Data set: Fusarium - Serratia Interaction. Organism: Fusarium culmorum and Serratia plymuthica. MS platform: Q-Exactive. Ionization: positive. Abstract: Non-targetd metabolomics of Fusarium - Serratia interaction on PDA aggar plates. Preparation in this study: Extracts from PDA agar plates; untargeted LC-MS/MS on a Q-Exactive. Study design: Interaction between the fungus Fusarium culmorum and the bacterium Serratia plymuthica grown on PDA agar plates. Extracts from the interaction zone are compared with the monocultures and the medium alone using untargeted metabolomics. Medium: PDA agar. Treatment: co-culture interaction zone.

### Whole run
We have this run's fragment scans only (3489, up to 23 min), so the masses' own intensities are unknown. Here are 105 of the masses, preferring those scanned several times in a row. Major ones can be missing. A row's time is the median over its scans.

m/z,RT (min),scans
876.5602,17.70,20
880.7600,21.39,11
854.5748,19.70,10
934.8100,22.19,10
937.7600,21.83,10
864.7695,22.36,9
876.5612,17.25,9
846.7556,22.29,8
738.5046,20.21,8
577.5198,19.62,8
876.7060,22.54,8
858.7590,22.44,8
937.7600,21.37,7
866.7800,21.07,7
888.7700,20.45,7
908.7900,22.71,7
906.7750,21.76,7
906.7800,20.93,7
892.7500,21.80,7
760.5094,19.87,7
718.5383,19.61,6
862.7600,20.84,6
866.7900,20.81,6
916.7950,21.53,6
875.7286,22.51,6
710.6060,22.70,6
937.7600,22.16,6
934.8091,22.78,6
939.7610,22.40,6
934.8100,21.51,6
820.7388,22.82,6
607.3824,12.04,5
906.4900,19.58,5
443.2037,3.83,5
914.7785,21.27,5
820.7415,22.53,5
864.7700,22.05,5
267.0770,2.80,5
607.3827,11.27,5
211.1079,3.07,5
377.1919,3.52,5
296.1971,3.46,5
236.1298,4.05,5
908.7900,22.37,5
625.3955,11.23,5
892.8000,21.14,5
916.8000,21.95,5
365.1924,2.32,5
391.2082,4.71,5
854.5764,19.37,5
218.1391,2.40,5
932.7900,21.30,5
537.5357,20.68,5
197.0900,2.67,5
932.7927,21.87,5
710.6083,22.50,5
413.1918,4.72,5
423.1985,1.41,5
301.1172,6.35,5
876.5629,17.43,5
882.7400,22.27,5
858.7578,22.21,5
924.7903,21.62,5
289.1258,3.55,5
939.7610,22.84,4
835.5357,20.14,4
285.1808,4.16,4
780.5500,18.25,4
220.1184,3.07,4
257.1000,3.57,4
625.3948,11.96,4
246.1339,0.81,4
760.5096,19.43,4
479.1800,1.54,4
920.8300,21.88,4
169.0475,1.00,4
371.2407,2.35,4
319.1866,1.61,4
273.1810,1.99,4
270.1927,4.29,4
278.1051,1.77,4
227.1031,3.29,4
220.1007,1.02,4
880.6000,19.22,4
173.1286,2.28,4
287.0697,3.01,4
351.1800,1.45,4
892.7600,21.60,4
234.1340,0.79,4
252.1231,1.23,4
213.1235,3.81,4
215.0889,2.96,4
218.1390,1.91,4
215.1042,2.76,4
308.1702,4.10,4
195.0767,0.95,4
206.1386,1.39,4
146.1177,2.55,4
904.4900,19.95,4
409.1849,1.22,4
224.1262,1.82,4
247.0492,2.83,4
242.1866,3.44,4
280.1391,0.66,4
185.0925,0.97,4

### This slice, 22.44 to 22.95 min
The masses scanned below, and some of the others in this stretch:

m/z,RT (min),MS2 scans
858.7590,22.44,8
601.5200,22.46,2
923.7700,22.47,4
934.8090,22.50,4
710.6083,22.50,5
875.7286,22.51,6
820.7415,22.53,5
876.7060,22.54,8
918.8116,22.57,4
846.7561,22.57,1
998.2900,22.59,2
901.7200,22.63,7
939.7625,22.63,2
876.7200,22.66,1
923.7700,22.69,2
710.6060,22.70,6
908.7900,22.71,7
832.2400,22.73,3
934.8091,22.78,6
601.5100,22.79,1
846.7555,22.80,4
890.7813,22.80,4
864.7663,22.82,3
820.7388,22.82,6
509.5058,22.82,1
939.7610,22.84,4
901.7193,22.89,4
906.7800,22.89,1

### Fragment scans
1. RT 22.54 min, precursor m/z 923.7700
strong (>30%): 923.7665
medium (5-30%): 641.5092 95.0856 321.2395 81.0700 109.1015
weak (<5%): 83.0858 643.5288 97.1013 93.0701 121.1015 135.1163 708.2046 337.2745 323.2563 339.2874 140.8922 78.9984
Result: Best ion formula, uncertain: C57H104NaO7+.
Assigned peaks: 81.0700 C6H9+; 83.0858 C6H11+; 93.0701 C7H9+; 95.0856 C7H11+; 97.1013 C7H13+; 109.1015 C8H13+; 121.1015 C9H13+; 135.1163 C10H15+; 321.2395 C18H34NaO3+; 337.2745 C21H37O3+; 641.5092 C39H70NaO5+; 923.7665 C57H104NaO7+ (precursor)

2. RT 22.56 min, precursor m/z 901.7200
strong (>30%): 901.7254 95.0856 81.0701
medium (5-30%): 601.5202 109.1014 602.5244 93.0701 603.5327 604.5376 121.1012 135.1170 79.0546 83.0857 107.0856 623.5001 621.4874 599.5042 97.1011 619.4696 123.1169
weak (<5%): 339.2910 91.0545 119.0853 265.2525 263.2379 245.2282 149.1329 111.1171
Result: Best ion formula, uncertain: C57H98NaO6+.
Assigned peaks: 79.0546 C6H7+; 81.0701 C6H9+; 83.0857 C6H11+; 91.0545 C7H7+; 93.0701 C7H9+; 95.0856 C7H11+; 97.1011 C7H13+; 107.0856 C8H11+; 109.1014 C8H13+; 111.1171 C8H15+; 119.0853 C9H11+; 121.1012 C9H13+; 123.1169 C9H15+; 135.1170 C10H15+; 149.1329 C11H17+; 245.2282 C18H29+; 263.2379 C18H31O+; 265.2525 C18H33O+; 339.2910 C21H39O3+; 901.7254 C57H98NaO6+ (precursor)

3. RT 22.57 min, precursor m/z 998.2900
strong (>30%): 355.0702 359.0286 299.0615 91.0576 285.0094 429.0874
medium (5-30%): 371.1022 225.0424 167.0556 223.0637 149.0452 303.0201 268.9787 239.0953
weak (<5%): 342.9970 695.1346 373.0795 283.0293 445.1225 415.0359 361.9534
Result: Reads as siloxane background ion.

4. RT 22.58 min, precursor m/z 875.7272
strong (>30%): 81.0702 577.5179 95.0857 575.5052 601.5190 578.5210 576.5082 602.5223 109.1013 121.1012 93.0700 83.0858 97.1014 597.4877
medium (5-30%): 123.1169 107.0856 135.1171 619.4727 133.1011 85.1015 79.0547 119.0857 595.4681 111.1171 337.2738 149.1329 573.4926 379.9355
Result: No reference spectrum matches. Formula: undetermined. By mass alone: 149.1329 C11H17+, 135.1171 C10H15+, 133.1011 C10H13+, 123.1169 C9H15+, 121.1012 C9H13+, 119.0857 C9H11+, 111.1171 C8H15+, 109.1013 C8H13+, 107.0856 C8H11+, 97.1014 C7H13+, 95.0857 C7H11+, 93.0700 C7H9+, 85.1015 C6H13+, 83.0858 C6H11+, 81.0702 C6H9+, 79.0547 C6H7+.

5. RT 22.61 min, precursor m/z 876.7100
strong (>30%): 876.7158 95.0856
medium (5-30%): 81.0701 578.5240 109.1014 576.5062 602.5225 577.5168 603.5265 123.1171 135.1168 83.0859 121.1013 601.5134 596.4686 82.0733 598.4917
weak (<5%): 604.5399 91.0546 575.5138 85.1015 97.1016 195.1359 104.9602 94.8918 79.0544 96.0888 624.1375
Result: Best ion formula, uncertain: C55H96NaO6+.

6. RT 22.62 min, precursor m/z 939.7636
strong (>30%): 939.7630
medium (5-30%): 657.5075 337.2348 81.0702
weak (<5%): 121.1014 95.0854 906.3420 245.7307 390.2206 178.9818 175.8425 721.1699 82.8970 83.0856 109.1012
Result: Best ion formula, uncertain: C57H104NaO8+.
Assigned peaks: 81.0702 C6H9+; 83.0856 C6H11+; 95.0854 C7H11+; 109.1012 C8H13+; 121.1014 C9H13+; 178.9818 C4H3O8+; 337.2348 C18H34NaO4+; 939.7630 C57H104NaO8+ (precursor)

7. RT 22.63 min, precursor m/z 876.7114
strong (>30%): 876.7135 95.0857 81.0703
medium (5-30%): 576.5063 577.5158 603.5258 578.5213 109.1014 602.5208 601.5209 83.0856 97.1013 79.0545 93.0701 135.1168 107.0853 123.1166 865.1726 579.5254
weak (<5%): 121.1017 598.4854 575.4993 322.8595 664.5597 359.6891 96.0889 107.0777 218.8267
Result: Best ion formula, uncertain: C55H96NaO6+.

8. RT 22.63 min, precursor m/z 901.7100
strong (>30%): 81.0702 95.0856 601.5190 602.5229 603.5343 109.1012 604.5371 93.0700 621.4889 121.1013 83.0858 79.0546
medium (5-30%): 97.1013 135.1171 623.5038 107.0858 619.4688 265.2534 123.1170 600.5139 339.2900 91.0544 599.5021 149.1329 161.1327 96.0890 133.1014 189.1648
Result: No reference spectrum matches. Formula: undetermined. By mass alone: 161.1327 C12H17+, 149.1329 C11H17+, 135.1171 C10H15+, 133.1014 C10H13+, 123.1170 C9H15+, 121.1013 C9H13+, 109.1012 C8H13+, 107.0858 C8H11+, 97.1013 C7H13+, 95.0856 C7H11+, 93.0700 C7H9+, 91.0544 C7H7+, 83.0858 C6H11+, 81.0702 C6H9+, 79.0546 C6H7+.

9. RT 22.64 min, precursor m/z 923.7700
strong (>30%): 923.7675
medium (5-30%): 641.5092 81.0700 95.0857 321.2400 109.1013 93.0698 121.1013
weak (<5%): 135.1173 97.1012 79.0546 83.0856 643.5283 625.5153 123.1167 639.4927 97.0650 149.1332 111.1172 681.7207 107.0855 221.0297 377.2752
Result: Best ion formula, uncertain: C57H104NaO7+.
Assigned peaks: 79.0546 C6H7+; 81.0700 C6H9+; 83.0856 C6H11+; 93.0698 C7H9+; 95.0857 C7H11+; 97.0650 C6H9O+; 97.1012 C7H13+; 107.0855 C8H11+; 109.1013 C8H13+; 111.1172 C8H15+; 121.1013 C9H13+; 123.1167 C9H15+; 135.1173 C10H15+; 149.1332 C11H17+; 321.2400 C18H34NaO3+; 639.4927 C39H68NaO5+; 641.5092 C39H70NaO5+; 923.7675 C57H104NaO7+ (precursor)

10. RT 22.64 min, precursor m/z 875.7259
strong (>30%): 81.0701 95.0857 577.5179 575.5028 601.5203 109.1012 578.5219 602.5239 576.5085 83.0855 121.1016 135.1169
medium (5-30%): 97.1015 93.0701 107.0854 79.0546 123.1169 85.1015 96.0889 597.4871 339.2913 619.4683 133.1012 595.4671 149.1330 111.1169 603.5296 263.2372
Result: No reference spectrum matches. Formula: undetermined. By mass alone: 149.1330 C11H17+, 135.1169 C10H15+, 133.1012 C10H13+, 123.1169 C9H15+, 121.1016 C9H13+, 111.1169 C8H15+, 109.1012 C8H13+, 107.0854 C8H11+, 97.1015 C7H13+, 95.0857 C7H11+, 93.0701 C7H9+, 85.1015 C6H13+, 83.0855 C6H11+, 81.0701 C6H9+, 79.0546 C6H7+.

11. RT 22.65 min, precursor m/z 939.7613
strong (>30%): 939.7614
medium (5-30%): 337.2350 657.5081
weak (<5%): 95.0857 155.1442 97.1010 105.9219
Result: Best ion formula, uncertain: C57H104NaO8+.
Assigned peaks: 95.0857 C7H11+; 97.1010 C7H13+; 155.1442 C10H19O+; 337.2350 C18H34NaO4+; 939.7614 C57H104NaO8+ (precursor)

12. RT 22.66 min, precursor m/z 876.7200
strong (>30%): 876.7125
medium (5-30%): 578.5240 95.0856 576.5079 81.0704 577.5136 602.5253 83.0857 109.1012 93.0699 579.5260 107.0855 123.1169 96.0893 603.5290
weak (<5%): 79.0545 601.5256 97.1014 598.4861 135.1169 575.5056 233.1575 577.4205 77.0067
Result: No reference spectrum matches. Formula: undetermined. By mass alone: 135.1169 C10H15+, 123.1169 C9H15+, 109.1012 C8H13+, 107.0855 C8H11+, 97.1014 C7H13+, 95.0856 C7H11+, 93.0699 C7H9+, 83.0857 C6H11+, 81.0704 C6H9+, 79.0545 C6H7+.

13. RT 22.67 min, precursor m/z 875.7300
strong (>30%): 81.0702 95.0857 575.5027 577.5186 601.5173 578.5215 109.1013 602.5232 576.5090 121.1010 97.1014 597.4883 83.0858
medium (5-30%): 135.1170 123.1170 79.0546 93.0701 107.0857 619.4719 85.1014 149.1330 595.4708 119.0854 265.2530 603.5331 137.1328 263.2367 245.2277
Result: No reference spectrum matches. Formula: undetermined. By mass alone: 149.1330 C11H17+, 137.1328 C10H17+, 135.1170 C10H15+, 123.1170 C9H15+, 121.1010 C9H13+, 119.0854 C9H11+, 109.1013 C8H13+, 107.0857 C8H11+, 97.1014 C7H13+, 95.0857 C7H11+, 93.0701 C7H9+, 85.1014 C6H13+, 83.0858 C6H11+, 81.0702 C6H9+, 79.0546 C6H7+.

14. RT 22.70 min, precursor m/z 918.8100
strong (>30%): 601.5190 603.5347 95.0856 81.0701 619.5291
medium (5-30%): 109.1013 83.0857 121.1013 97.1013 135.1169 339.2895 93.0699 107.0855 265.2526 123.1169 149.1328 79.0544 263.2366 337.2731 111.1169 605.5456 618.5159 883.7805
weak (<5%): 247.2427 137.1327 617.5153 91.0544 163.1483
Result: Best ion formula, uncertain: C57H108NO7+.
Assigned peaks: 79.0544 C6H7+; 81.0701 C6H9+; 83.0857 C6H11+; 93.0699 C7H9+; 95.0856 C7H11+; 97.1013 C7H13+; 107.0855 C8H11+; 109.1013 C8H13+; 111.1169 C8H15+; 121.1013 C9H13+; 123.1169 C9H15+; 135.1169 C10H15+; 137.1327 C10H17+; 149.1328 C11H17+; 247.2427 C18H31+; 263.2366 C18H31O+; 265.2526 C18H33O+; 337.2731 C21H37O3+; 339.2895 C21H39O3+; 601.5190 C39H69O4+; 603.5347 C39H71O4+; 619.5291 C39H71O5+; 883.7805 C57H103O6+ (H2O + NH3 lost)

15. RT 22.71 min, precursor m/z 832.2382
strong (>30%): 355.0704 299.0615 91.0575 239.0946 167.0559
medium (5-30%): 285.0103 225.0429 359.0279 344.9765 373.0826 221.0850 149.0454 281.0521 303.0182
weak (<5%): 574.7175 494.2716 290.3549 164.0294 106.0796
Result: Reads as siloxane background ion.

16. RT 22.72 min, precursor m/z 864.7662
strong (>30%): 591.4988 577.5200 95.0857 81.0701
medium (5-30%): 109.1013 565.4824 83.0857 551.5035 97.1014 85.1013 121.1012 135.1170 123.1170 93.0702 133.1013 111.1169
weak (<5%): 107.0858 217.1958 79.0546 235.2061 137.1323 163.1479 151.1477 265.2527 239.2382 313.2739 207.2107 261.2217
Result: Best ion formula, uncertain: C53H102NO7+.
Assigned peaks: 81.0701 C6H9+; 83.0857 C6H11+; 85.1013 C6H13+; 93.0702 C7H9+; 95.0857 C7H11+; 97.1014 C7H13+; 107.0858 C8H11+; 109.1013 C8H13+; 111.1169 C8H15+; 121.1012 C9H13+; 123.1170 C9H15+; 133.1013 C10H13+; 135.1170 C10H15+; 217.1958 C16H25+; 551.5035 C35H67O4+; 565.4824 C35H65O5+; 577.5200 C37H69O4+; 591.4988 C37H67O5+

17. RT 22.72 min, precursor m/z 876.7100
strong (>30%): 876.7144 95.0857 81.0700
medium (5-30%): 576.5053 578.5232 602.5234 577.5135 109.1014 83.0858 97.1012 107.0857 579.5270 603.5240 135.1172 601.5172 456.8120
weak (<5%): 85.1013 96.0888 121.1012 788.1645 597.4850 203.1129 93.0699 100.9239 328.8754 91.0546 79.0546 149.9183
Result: Best ion formula, uncertain: C55H96NaO6+.

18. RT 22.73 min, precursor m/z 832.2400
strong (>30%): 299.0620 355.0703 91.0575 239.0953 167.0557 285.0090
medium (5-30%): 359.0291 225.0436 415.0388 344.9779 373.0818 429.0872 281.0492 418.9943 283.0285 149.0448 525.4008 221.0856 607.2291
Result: Reads as siloxane background ion.

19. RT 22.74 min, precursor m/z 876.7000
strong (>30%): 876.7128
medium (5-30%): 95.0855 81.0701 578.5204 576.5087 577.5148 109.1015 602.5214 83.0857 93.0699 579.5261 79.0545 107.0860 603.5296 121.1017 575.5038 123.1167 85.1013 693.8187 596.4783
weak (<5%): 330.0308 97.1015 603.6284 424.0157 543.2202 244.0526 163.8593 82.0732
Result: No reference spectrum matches. Formula: undetermined. By mass alone: 123.1167 C9H15+, 121.1017 C9H13+, 109.1015 C8H13+, 107.0860 C8H11+, 97.1015 C7H13+, 95.0855 C7H11+, 93.0699 C7H9+, 85.1013 C6H13+, 83.0857 C6H11+, 81.0701 C6H9+, 79.0545 C6H7+.

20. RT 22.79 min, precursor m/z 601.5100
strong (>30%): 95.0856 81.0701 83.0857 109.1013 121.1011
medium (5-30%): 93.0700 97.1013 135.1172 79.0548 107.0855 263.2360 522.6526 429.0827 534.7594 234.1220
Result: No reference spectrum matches. Tentative formulas, best first: C41H65N2O+ 0.26. By mass alone: 135.1172 C10H15+, 121.1011 C9H13+, 109.1013 C8H13+, 107.0855 C8H11+, 97.1013 C7H13+, 95.0856 C7H11+, 93.0700 C7H9+, 83.0857 C6H11+, 81.0701 C6H9+, 79.0548 C6H7+.

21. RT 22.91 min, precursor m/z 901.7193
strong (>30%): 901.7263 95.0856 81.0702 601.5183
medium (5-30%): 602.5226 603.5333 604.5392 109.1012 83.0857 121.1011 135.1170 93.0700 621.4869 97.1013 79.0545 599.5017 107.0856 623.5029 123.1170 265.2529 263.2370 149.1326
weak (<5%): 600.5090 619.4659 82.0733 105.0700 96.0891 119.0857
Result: Best ion formula, uncertain: C57H98NaO6+.
Assigned peaks: 79.0545 C6H7+; 81.0702 C6H9+; 83.0857 C6H11+; 93.0700 C7H9+; 95.0856 C7H11+; 97.1013 C7H13+; 105.0700 C8H9+; 107.0856 C8H11+; 109.1012 C8H13+; 119.0857 C9H11+; 121.1011 C9H13+; 123.1170 C9H15+; 135.1170 C10H15+; 149.1326 C11H17+; 263.2370 C18H31O+; 265.2529 C18H33O+; 619.4659 C39H64NaO4+; 901.7263 C57H98NaO6+ (precursor)

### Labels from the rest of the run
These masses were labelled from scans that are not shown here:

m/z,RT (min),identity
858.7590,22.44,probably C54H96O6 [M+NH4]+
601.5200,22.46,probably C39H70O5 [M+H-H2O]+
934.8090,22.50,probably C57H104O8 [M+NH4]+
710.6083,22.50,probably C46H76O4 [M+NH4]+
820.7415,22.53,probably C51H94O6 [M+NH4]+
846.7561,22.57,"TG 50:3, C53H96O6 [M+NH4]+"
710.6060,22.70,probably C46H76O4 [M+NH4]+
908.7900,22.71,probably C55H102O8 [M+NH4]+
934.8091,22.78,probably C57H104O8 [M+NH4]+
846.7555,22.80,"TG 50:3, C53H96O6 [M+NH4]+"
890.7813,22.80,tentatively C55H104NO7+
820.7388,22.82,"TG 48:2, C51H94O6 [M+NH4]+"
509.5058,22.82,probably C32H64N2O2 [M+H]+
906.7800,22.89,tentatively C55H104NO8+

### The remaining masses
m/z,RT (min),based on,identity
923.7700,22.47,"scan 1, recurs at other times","tentatively C57H104NaO7+ (perhaps background, or a peak's tail)"
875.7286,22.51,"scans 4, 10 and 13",no label
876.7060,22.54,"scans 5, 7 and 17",perhaps an isotope peak of C55H96NaO6+
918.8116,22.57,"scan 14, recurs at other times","tentatively C57H108NO7+ (perhaps background, or a peak's tail)"
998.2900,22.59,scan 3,probably a siloxane background ion
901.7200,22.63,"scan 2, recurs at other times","tentatively C57H98NaO6+ (perhaps background, or a peak's tail)"
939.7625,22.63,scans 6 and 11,tentatively C57H104NaO8+
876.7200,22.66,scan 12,no label
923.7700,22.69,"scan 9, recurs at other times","tentatively C57H104NaO7+ (perhaps background, or a peak's tail)"
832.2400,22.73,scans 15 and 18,probably a siloxane background ion
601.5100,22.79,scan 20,no label
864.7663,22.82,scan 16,tentatively C53H102NO7+
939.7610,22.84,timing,probably [M+Na]+ of the molecule that gives 934.8091 (C57H104O8)
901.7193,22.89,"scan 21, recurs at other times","tentatively C57H98NaO6+ (perhaps background, or a peak's tail)"

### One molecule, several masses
- At 22.78 min, 2 masses probably come from one molecule, C57H104O8: 934.8091 [M+NH4]+ and 939.7610 [M+Na]+.